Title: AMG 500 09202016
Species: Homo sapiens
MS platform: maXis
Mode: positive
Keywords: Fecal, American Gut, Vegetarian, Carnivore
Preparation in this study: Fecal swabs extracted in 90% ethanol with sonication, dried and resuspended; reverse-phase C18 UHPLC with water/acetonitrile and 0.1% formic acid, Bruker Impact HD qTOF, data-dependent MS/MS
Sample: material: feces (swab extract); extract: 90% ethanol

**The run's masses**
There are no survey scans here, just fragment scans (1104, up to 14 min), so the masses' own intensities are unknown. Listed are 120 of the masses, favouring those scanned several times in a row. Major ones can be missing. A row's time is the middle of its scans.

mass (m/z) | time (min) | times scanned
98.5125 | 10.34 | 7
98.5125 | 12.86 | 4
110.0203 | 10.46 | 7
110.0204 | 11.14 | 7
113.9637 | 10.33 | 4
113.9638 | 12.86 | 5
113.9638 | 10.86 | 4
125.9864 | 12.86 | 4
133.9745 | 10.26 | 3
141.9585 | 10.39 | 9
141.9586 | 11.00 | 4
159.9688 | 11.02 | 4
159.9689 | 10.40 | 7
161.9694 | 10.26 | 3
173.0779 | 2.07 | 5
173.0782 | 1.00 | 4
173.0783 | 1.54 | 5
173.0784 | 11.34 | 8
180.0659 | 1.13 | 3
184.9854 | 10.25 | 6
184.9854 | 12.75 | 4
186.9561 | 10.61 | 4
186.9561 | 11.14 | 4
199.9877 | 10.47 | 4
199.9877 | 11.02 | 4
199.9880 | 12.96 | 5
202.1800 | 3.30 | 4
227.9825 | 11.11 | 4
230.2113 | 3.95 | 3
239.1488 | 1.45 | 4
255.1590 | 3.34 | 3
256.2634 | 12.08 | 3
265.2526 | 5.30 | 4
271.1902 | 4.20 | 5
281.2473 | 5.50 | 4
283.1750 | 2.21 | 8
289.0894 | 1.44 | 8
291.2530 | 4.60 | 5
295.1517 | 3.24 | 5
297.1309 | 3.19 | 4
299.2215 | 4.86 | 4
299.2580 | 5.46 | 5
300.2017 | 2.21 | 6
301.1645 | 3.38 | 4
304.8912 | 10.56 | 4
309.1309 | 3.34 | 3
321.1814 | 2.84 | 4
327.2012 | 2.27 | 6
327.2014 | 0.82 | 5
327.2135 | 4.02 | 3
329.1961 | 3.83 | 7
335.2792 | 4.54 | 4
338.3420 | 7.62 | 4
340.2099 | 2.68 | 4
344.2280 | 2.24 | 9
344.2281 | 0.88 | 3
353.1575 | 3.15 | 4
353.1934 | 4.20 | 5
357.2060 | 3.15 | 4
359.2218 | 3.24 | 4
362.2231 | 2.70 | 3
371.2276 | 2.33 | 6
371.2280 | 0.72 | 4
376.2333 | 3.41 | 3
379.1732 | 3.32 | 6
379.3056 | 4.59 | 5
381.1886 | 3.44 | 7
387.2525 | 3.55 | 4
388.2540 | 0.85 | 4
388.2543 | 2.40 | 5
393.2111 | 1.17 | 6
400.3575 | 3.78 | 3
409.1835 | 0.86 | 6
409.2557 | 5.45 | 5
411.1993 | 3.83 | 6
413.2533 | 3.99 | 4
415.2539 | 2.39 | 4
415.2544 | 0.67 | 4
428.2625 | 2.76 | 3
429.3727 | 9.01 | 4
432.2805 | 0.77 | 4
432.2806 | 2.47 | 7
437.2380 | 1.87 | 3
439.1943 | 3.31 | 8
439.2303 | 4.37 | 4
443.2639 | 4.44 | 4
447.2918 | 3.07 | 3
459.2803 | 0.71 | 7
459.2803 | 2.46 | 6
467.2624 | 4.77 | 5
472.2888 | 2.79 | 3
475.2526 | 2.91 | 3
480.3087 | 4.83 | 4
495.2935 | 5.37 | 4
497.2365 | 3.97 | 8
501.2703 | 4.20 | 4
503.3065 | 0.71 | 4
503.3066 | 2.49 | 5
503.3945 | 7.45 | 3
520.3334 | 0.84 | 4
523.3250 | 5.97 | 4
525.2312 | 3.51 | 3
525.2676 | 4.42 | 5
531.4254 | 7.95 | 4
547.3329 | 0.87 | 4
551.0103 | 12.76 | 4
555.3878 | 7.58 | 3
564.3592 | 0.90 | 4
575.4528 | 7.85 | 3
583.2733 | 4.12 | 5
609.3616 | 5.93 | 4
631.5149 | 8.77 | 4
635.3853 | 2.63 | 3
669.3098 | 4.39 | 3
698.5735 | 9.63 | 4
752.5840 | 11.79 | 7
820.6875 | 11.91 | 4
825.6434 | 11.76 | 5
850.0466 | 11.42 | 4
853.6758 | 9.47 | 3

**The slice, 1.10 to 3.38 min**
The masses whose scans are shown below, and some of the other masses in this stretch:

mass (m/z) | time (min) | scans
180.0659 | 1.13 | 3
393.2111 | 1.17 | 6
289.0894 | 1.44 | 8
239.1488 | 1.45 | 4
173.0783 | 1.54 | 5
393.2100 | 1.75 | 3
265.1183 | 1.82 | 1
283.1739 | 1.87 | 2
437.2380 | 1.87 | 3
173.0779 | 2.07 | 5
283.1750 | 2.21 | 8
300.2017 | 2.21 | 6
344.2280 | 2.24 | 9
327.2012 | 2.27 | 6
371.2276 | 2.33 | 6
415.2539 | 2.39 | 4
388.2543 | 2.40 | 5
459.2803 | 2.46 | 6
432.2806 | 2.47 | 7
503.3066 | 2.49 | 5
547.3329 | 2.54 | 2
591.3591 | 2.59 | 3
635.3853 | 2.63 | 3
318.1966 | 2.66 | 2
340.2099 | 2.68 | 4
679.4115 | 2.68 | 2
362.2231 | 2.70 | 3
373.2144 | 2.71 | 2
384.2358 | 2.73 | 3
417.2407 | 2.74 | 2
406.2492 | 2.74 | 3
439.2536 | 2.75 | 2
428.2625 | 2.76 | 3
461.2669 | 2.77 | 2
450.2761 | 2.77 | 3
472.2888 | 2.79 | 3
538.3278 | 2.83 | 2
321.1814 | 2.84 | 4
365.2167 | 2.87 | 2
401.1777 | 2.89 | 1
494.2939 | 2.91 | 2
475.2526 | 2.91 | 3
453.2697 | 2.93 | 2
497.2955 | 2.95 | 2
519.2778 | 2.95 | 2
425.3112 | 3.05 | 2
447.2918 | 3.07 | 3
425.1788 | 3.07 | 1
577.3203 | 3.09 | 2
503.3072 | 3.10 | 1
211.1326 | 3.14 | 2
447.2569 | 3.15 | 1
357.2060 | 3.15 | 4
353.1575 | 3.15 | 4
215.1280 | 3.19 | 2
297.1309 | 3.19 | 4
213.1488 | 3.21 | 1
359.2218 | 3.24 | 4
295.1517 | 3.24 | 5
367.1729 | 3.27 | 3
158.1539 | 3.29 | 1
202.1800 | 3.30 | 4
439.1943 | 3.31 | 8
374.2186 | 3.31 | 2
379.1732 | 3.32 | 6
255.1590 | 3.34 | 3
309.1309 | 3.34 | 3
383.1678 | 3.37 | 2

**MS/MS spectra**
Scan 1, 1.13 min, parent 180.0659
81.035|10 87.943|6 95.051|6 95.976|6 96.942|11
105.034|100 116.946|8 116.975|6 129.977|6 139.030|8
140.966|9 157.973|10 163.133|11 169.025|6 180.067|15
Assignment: Ion formula C9H10NO3+; adduct and structure open. (p = 0.96). Likely class: Benzene and substituted derivatives. A better scan would help confirm this.
Annotated peaks: 105.034: C7H5O+ (C2H5NO2 lost); 180.067: precursor

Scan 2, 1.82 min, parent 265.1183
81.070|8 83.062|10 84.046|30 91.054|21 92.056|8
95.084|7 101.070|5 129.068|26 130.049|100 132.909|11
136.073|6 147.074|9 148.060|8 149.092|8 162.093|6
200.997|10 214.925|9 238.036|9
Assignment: Tentatively Phenylacetylglutamine, NC(=O)CCC(NC(=O)Cc1ccccc1)C(=O)O (C13H16N2O4, [M+H]+). The call may need more than this one scan. (p = 0.58).
Structure candidates for C13H16N2O4 [M+H]+, most likely first: Phenylacetylglutamine, NC(=O)CCC(NC(=O)Cc1ccccc1)C(=O)O, p=0.58; something else, p=0.42
Annotated peaks: 81.070: C6H9+; 91.054: C7H7+; 101.070: C4H9N2O+; 130.049: C5H8NO3+; 148.060: C5H10NO4+; 149.092: C5H13N2O3+

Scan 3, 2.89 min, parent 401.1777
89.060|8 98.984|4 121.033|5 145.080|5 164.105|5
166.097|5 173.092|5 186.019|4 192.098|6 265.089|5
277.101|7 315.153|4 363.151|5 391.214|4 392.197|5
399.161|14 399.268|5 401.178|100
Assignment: By mass alone: 173.092 C7H13N2O3+, 166.097 C8H12N3O+, 89.060 C4H9O2+.

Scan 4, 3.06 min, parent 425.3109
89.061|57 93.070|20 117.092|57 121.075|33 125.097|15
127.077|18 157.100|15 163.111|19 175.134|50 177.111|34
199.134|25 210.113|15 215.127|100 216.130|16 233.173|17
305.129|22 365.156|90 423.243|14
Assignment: Best ion formula, uncertain: C21H45O8+.

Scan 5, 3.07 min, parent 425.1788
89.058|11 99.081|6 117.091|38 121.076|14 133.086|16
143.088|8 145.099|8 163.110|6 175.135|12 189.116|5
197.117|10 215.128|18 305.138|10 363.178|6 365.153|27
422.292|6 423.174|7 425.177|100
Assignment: By mass alone: 133.086 C6H13O3+, 121.076 C7H9N2+, 117.091 C6H13O2+, 99.081 C6H11O+.

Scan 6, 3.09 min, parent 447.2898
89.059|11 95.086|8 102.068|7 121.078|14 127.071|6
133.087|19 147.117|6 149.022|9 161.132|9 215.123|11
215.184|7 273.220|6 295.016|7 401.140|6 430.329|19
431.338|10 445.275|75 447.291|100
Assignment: By mass alone: 161.132 C12H17+, 147.117 C11H15+, 95.086 C7H11+, 89.059 C4H9O2+.

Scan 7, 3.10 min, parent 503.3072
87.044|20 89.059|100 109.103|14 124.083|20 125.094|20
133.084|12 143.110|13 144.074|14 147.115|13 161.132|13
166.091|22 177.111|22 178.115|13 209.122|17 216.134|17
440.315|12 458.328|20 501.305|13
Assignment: [M+H]+ of C22H46O12, probably undecaethylene glycol, OCCOCCOCCOCCOCCOCCOCCOCCOCCOCCOCCO. Much of the strong signal is not assigned to this ion.

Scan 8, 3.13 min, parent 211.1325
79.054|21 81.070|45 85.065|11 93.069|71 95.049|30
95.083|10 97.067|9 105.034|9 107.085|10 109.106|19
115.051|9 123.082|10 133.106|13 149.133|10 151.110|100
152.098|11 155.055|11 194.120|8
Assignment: Ion formula C12H19O3+; adduct and structure open. A better scan would help confirm this. (p = 0.96).
Annotated peaks: 79.054: C6H7+; 81.070: C6H9+; 85.065: C5H9O+; 93.069: C7H9+; 95.049: C6H7O+; 105.034: C7H5O+; 107.085: C8H11+; 149.133: C11H17+ (CH2O3 lost)

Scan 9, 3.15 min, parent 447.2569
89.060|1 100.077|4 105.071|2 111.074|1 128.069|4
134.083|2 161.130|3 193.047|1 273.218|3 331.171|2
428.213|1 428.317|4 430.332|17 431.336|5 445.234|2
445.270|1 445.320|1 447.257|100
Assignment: Best ion formula, uncertain: C20H40NaO9+. Another ion of the same compound would help confirm this.

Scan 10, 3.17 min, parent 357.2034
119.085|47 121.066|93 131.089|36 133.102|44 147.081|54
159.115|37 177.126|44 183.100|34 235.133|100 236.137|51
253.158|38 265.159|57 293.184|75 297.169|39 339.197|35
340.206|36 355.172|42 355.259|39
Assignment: Best ion formula, uncertain: C20H30NaO4+.

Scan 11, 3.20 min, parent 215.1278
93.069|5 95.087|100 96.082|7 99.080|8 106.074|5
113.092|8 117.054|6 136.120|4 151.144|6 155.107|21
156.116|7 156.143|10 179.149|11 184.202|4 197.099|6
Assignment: Best ion formula, uncertain: C11H19O4+.

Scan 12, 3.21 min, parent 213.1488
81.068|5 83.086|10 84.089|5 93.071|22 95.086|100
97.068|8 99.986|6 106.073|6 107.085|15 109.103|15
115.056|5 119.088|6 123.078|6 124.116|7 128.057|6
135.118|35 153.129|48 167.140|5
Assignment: Ion formula C12H21O3+; adduct and structure open. A better scan would help confirm this.

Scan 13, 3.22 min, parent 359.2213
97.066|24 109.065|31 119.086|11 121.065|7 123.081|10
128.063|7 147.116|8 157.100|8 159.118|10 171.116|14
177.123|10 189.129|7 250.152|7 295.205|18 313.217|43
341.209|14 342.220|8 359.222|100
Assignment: Ion C22H31O4+, likely [M+H]+ of C22H30O4; structure open. (p = 0.73). Likely class: Steroids and steroid derivatives. A better scan would help confirm this.
Structure candidates for C22H30O4 [M+H]+, most likely first: CC1CC2C3CCC4=CC(=O)CCC4(C)C3CCC2(C)C1C(=O)C(=O)O, p=0.13; CC(=O)C1CCC2C3CCC4=CC(=O)CCC4(C)C3C(OC=O)CC12C, p=0.13; CC12CCC(=O)C=C1CCC1C2C=CC2(C)C1CCC2(O)CCC(=O)O, p=0.10; something else, p=0.64
Annotated peaks: 109.065: C7H9O+; 119.086: C9H11+; 121.065: C8H9O+; 123.081: C8H11O+; 128.063: C10H8+•; 147.116: C11H15+; 157.100: C12H13+; 171.116: C13H15+; 295.205: C21H27O+ (CH2O2 + H2O lost); 313.217: C21H29O2+ (CH2O2 lost); 342.220: C22H30O3+•; 359.222: precursor

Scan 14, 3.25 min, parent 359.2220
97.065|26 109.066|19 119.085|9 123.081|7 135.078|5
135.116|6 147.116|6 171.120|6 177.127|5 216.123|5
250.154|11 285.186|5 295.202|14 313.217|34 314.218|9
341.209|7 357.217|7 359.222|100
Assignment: Ion C22H31O4+, likely [M+H]+ of C22H30O4; structure open. A better scan would help confirm this. (p = 0.73).
Structure candidates for C22H30O4 [M+H]+, most likely first: CC1CC2C3CCC4=CC(=O)CCC4(C)C3CCC2(C)C1C(=O)C(=O)O, p=0.13; CC(=O)C1(OC=O)CCC2C3CCC4=CC(=O)CCC4(C)C3CCC21C, p=0.08; CC(OC(=O)O)=C1CCC2C3CCC4=CC(=O)CCC4(C)C3CCC12C, p=0.07; CC12CCC(=O)C=C1CCC1C2CCC2(C)C1CCC2(O)C=CC(=O)O, p=0.04; something else, p=0.68
Annotated peaks: 97.065: C6H9O+; 109.066: C7H9O+; 119.085: C9H11+; 123.081: C8H11O+; 147.116: C11H15+; 177.127: C12H17O+; 313.217: C21H29O2+ (CH2O2 lost)

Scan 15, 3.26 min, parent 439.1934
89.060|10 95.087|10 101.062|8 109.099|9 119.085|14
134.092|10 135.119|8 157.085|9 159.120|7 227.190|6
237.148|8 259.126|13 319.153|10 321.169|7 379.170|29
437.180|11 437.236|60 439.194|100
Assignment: Ion formula C20H32NaO9+; adduct and structure open. A better scan would help confirm this.

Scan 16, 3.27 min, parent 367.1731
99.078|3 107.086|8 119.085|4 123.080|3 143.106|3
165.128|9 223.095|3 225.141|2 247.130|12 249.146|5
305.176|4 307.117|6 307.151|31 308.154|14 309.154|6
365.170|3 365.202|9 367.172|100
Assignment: Best ion formula, uncertain: C17H28NaO7+. (p = 0.83).
Annotated peaks: 107.086: C8H11+; 119.085: C9H11+; 123.080: C8H11O+; 165.128: C11H17O+; 223.095: C10H16NaO4+; 247.130: C13H20NaO3+; 249.146: C13H22NaO3+; 307.151: C15H24NaO5+ (C2H4O2 lost); 367.172: precursor

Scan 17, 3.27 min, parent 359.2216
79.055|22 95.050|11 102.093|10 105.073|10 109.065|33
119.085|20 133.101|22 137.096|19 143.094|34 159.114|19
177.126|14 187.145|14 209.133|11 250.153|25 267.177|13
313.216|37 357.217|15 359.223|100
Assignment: Ion formula C22H31O4+; adduct and structure open.

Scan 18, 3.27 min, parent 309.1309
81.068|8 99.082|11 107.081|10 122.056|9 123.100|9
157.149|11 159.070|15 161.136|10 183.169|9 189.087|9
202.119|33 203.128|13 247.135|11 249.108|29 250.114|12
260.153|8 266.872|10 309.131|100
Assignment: Best ion formula, uncertain: C14H22NaO6+. A better scan would help confirm this.

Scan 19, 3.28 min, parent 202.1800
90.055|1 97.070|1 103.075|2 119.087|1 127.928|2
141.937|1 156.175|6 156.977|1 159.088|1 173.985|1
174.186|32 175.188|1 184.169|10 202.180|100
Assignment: Ion C11H24NO2+, likely [M+H]+ of C11H23NO2; structure open. A better scan would help confirm this. (p = 0.82).
Annotated peaks: 103.075: C5H11O2+ (C6H13N lost); 156.175: C10H22N+ (CH2O2 lost); 174.186: C10H24NO+ (CO lost); 202.180: precursor

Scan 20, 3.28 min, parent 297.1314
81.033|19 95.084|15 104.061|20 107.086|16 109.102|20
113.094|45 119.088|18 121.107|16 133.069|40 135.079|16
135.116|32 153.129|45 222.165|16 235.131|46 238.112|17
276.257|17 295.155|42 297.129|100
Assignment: Ion formula C13H22NaO6+; adduct and structure open. A better scan would help confirm this. Much of the strong signal is not assigned to this ion.

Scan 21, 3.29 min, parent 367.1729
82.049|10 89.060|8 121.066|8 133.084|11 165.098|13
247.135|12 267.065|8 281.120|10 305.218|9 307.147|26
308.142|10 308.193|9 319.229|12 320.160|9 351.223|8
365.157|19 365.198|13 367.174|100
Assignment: Best ion formula, uncertain: C17H28NaO7+. A better scan would help confirm this.

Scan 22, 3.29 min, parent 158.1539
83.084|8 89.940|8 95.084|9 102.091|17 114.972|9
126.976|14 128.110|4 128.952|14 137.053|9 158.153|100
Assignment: Ion C9H20NO+, likely [M+H]+ of C9H19NO; structure open.

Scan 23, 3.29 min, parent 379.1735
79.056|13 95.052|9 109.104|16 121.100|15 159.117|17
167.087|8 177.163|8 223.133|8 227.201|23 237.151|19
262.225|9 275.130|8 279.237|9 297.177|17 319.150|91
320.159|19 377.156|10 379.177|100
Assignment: By mass alone: 159.117 C12H15+.

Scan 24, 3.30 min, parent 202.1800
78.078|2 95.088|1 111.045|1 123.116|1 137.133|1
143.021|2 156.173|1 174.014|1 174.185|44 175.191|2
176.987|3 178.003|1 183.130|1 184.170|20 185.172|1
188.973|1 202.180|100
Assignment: Ion C11H24NO2+, likely [M+H]+ of C11H23NO2; structure open. A better scan would help confirm this. (p = 0.82).
Annotated peaks: 174.185: C10H24NO+ (CO lost); 184.170: C11H22NO+ (H2O lost); 202.180: precursor

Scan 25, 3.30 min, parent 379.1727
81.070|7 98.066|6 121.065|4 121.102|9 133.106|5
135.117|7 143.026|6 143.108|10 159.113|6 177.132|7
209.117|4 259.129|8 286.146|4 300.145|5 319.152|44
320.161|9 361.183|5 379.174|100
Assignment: Best ion formula, uncertain: C18H28NaO7+. (p = 0.82).
Annotated peaks: 81.070: C6H9+; 121.065: C8H9O+; 135.117: C10H15+; 209.117: C12H17O3+; 319.152: C16H24NaO5+ (C2H4O2 lost); 320.161: C18H24O5+•; 379.174: precursor

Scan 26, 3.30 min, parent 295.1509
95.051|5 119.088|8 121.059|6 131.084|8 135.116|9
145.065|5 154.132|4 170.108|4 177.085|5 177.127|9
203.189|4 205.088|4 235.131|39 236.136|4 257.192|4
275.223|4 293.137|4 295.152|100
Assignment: Best ion formula, uncertain: C14H24NaO5+. A better scan would help confirm this. (p = 0.85).
Structure candidates for C14H24O5 [M+Na]+, most likely first: CC(=O)OC1CC(C(C)(C)O)C(OC(C)=O)CC1C, p=0.15; something else, p=0.85
Annotated peaks: 135.116: C10H15+; 145.065: C10H9O+; 170.108: C13H14+•; 177.127: C12H17O+; 235.131: C12H20NaO3+ (C2H4O2 lost); 295.152: precursor

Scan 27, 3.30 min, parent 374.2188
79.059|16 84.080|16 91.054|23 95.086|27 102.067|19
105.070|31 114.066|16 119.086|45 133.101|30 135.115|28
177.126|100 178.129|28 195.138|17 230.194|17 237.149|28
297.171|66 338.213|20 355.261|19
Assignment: By mass alone: 133.101 C10H13+, 119.086 C9H11+, 105.070 C8H9+, 102.067 C3H8N3O+, 84.080 C5H10N+. Candidate ion formulas, none certain: C19H28N5O3+ 0.11.

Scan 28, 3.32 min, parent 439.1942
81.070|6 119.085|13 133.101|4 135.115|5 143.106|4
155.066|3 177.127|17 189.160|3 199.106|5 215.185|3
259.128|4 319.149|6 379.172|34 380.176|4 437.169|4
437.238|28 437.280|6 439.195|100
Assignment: Best ion formula, uncertain: C20H32NaO9+. (p = 0.78).
Annotated peaks: 81.070: C6H9+; 119.085: C9H11+; 133.101: C10H13+; 143.106: C8H15O2+; 177.127: C12H17O+; 379.172: C18H28NaO7+ (C2H4O2 lost); 439.195: precursor

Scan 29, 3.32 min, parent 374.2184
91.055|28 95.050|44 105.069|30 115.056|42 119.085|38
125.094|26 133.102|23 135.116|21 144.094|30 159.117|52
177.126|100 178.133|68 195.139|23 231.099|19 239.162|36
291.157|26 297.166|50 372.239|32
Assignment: Best ion formula, uncertain: C18H32NO7+. Another ion of the same compound would help confirm this.

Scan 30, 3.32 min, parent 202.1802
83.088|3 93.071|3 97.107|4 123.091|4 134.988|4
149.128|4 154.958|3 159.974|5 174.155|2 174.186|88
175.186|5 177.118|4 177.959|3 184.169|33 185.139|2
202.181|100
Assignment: Ion C11H24NO2+, likely [M+H]+ of C11H23NO2; structure open. A better scan would help confirm this. (p = 0.79).
Annotated peaks: 174.186: C10H24NO+ (CO lost); 184.169: C11H22NO+ (H2O lost); 202.181: precursor

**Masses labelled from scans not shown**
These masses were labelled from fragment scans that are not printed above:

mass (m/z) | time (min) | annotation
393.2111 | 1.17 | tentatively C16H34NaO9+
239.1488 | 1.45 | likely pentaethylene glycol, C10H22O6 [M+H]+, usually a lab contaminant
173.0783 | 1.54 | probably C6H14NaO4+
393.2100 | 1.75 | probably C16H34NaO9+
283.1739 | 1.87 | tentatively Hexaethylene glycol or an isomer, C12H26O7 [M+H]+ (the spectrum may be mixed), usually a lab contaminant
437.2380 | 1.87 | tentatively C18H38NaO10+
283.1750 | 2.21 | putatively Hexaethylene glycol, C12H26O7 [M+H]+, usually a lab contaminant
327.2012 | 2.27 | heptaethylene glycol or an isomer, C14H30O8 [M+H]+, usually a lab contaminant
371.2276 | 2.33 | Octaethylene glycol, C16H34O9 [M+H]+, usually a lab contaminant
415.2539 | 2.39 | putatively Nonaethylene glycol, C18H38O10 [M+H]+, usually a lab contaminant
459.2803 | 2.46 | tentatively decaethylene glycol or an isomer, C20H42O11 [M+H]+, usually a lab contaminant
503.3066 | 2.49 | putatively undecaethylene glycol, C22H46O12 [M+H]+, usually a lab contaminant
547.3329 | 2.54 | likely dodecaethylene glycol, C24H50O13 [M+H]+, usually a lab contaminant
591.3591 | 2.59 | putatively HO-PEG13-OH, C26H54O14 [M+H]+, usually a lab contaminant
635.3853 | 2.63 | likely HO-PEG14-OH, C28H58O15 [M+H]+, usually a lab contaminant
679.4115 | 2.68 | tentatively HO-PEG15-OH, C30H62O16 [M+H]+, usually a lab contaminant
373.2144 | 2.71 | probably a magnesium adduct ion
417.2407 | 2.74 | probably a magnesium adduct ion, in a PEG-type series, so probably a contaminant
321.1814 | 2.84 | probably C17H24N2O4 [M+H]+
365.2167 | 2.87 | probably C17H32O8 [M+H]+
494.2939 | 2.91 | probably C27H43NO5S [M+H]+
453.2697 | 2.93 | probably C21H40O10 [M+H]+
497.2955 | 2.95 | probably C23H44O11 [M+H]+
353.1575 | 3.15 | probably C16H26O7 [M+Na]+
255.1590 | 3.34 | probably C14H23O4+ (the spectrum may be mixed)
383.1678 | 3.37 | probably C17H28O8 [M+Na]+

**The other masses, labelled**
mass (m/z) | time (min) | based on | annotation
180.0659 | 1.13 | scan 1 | probably C9H10NO3+
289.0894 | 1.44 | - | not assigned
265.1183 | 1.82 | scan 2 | tentatively Phenylacetylglutamine, C13H16N2O4 [M+H]+
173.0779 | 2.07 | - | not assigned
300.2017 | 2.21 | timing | probably [M+NH4]+ of the molecule that gives 283.1750 (putatively Hexaethylene glycol), usually a lab contaminant
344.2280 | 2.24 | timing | probably [M+NH4]+ of the molecule that gives 327.2012 (heptaethylene glycol or an isomer), usually a lab contaminant
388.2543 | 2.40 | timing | probably [M+NH4]+ of the molecule that gives 371.2276 (Octaethylene glycol), usually a lab contaminant
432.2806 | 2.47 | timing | probably [M+NH4]+ of the molecule that gives 415.2539 (putatively Nonaethylene glycol), usually a lab contaminant
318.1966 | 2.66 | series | likely an ethoxylated polymer, in a series with steps of C2H4O
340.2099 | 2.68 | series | likely an ethoxylated polymer, in a series with steps of C2H4O
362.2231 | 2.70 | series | likely an ethoxylated polymer, in a series with steps of C2H4O
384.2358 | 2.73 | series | likely an ethoxylated polymer, in a series with steps of C2H4O
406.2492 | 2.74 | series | likely an ethoxylated polymer, in a series with steps of C2H4O
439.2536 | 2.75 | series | likely an ethoxylated polymer, in a series with steps of C2H4O
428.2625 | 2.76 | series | likely an ethoxylated polymer, in a series with steps of C2H4O
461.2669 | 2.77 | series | likely an ethoxylated polymer, in a series with steps of C2H4O
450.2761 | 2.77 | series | likely an ethoxylated polymer, in a series with steps of C2H4O
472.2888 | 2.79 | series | likely an ethoxylated polymer, in a series with steps of C2H4O
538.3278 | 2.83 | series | likely an ethoxylated polymer, in a series with steps of C2H4O
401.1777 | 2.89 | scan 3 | not assigned
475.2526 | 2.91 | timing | probably [M+Na]+ of the molecule that gives 453.2697 (C21H40O10)
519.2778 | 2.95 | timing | probably [M+Na]+ of the molecule that gives 497.2955 (C23H44O11)
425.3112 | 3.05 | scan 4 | tentatively C21H45O8+
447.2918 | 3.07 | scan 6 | not assigned
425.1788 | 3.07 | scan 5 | not assigned
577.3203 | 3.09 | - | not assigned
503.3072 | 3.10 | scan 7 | likely undecaethylene glycol, C22H46O12 [M+H]+ (the spectrum may be mixed), usually a lab contaminant
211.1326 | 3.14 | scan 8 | probably C12H19O3+
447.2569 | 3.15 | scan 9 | tentatively C20H40NaO9+
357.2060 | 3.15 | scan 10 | tentatively C20H30NaO4+
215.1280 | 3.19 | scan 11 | tentatively C11H19O4+
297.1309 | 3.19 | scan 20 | probably C13H22NaO6+ (the spectrum may be mixed)
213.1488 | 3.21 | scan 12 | probably C12H21O3+
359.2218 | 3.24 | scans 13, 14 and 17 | probably C22H30O4 [M+H]+
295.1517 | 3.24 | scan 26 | tentatively C14H24NaO5+
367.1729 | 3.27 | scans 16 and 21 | tentatively C17H28NaO7+
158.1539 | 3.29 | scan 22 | probably C9H19NO [M+H]+
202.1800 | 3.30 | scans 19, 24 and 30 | probably C11H23NO2 [M+H]+
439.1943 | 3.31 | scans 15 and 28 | probably C20H32NaO9+
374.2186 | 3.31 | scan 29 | tentatively C18H32NO7+
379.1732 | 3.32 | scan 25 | tentatively C18H28NaO7+
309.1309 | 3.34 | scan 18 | tentatively C14H22NaO6+

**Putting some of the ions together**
- At 2.21 min, 2 masses probably come from one molecule, putatively Hexaethylene glycol (C12H26O7), usually a lab contaminant: 283.1750 [M+H]+ and 300.2017 [M+NH4]+.
- At 2.27 min, 2 masses probably come from one molecule, heptaethylene glycol or an isomer (C14H30O8), usually a lab contaminant: 327.2012 [M+H]+ and 344.2280 [M+NH4]+.
- At 2.33 min, 2 masses probably come from one molecule, Octaethylene glycol (C16H34O9), usually a lab contaminant: 371.2276 [M+H]+ and 388.2543 [M+NH4]+.
- At 2.39 min, 2 masses probably come from one molecule, putatively Nonaethylene glycol (C18H38O10), usually a lab contaminant: 415.2539 [M+H]+ and 432.2806 [M+NH4]+.
- At 2.93 min, 2 masses probably come from one molecule, C21H40O10: 453.2697 [M+H]+ and 475.2526 [M+Na]+.
- At 2.95 min, 2 masses probably come from one molecule, C23H44O11: 497.2955 [M+H]+ and 519.2778 [M+Na]+.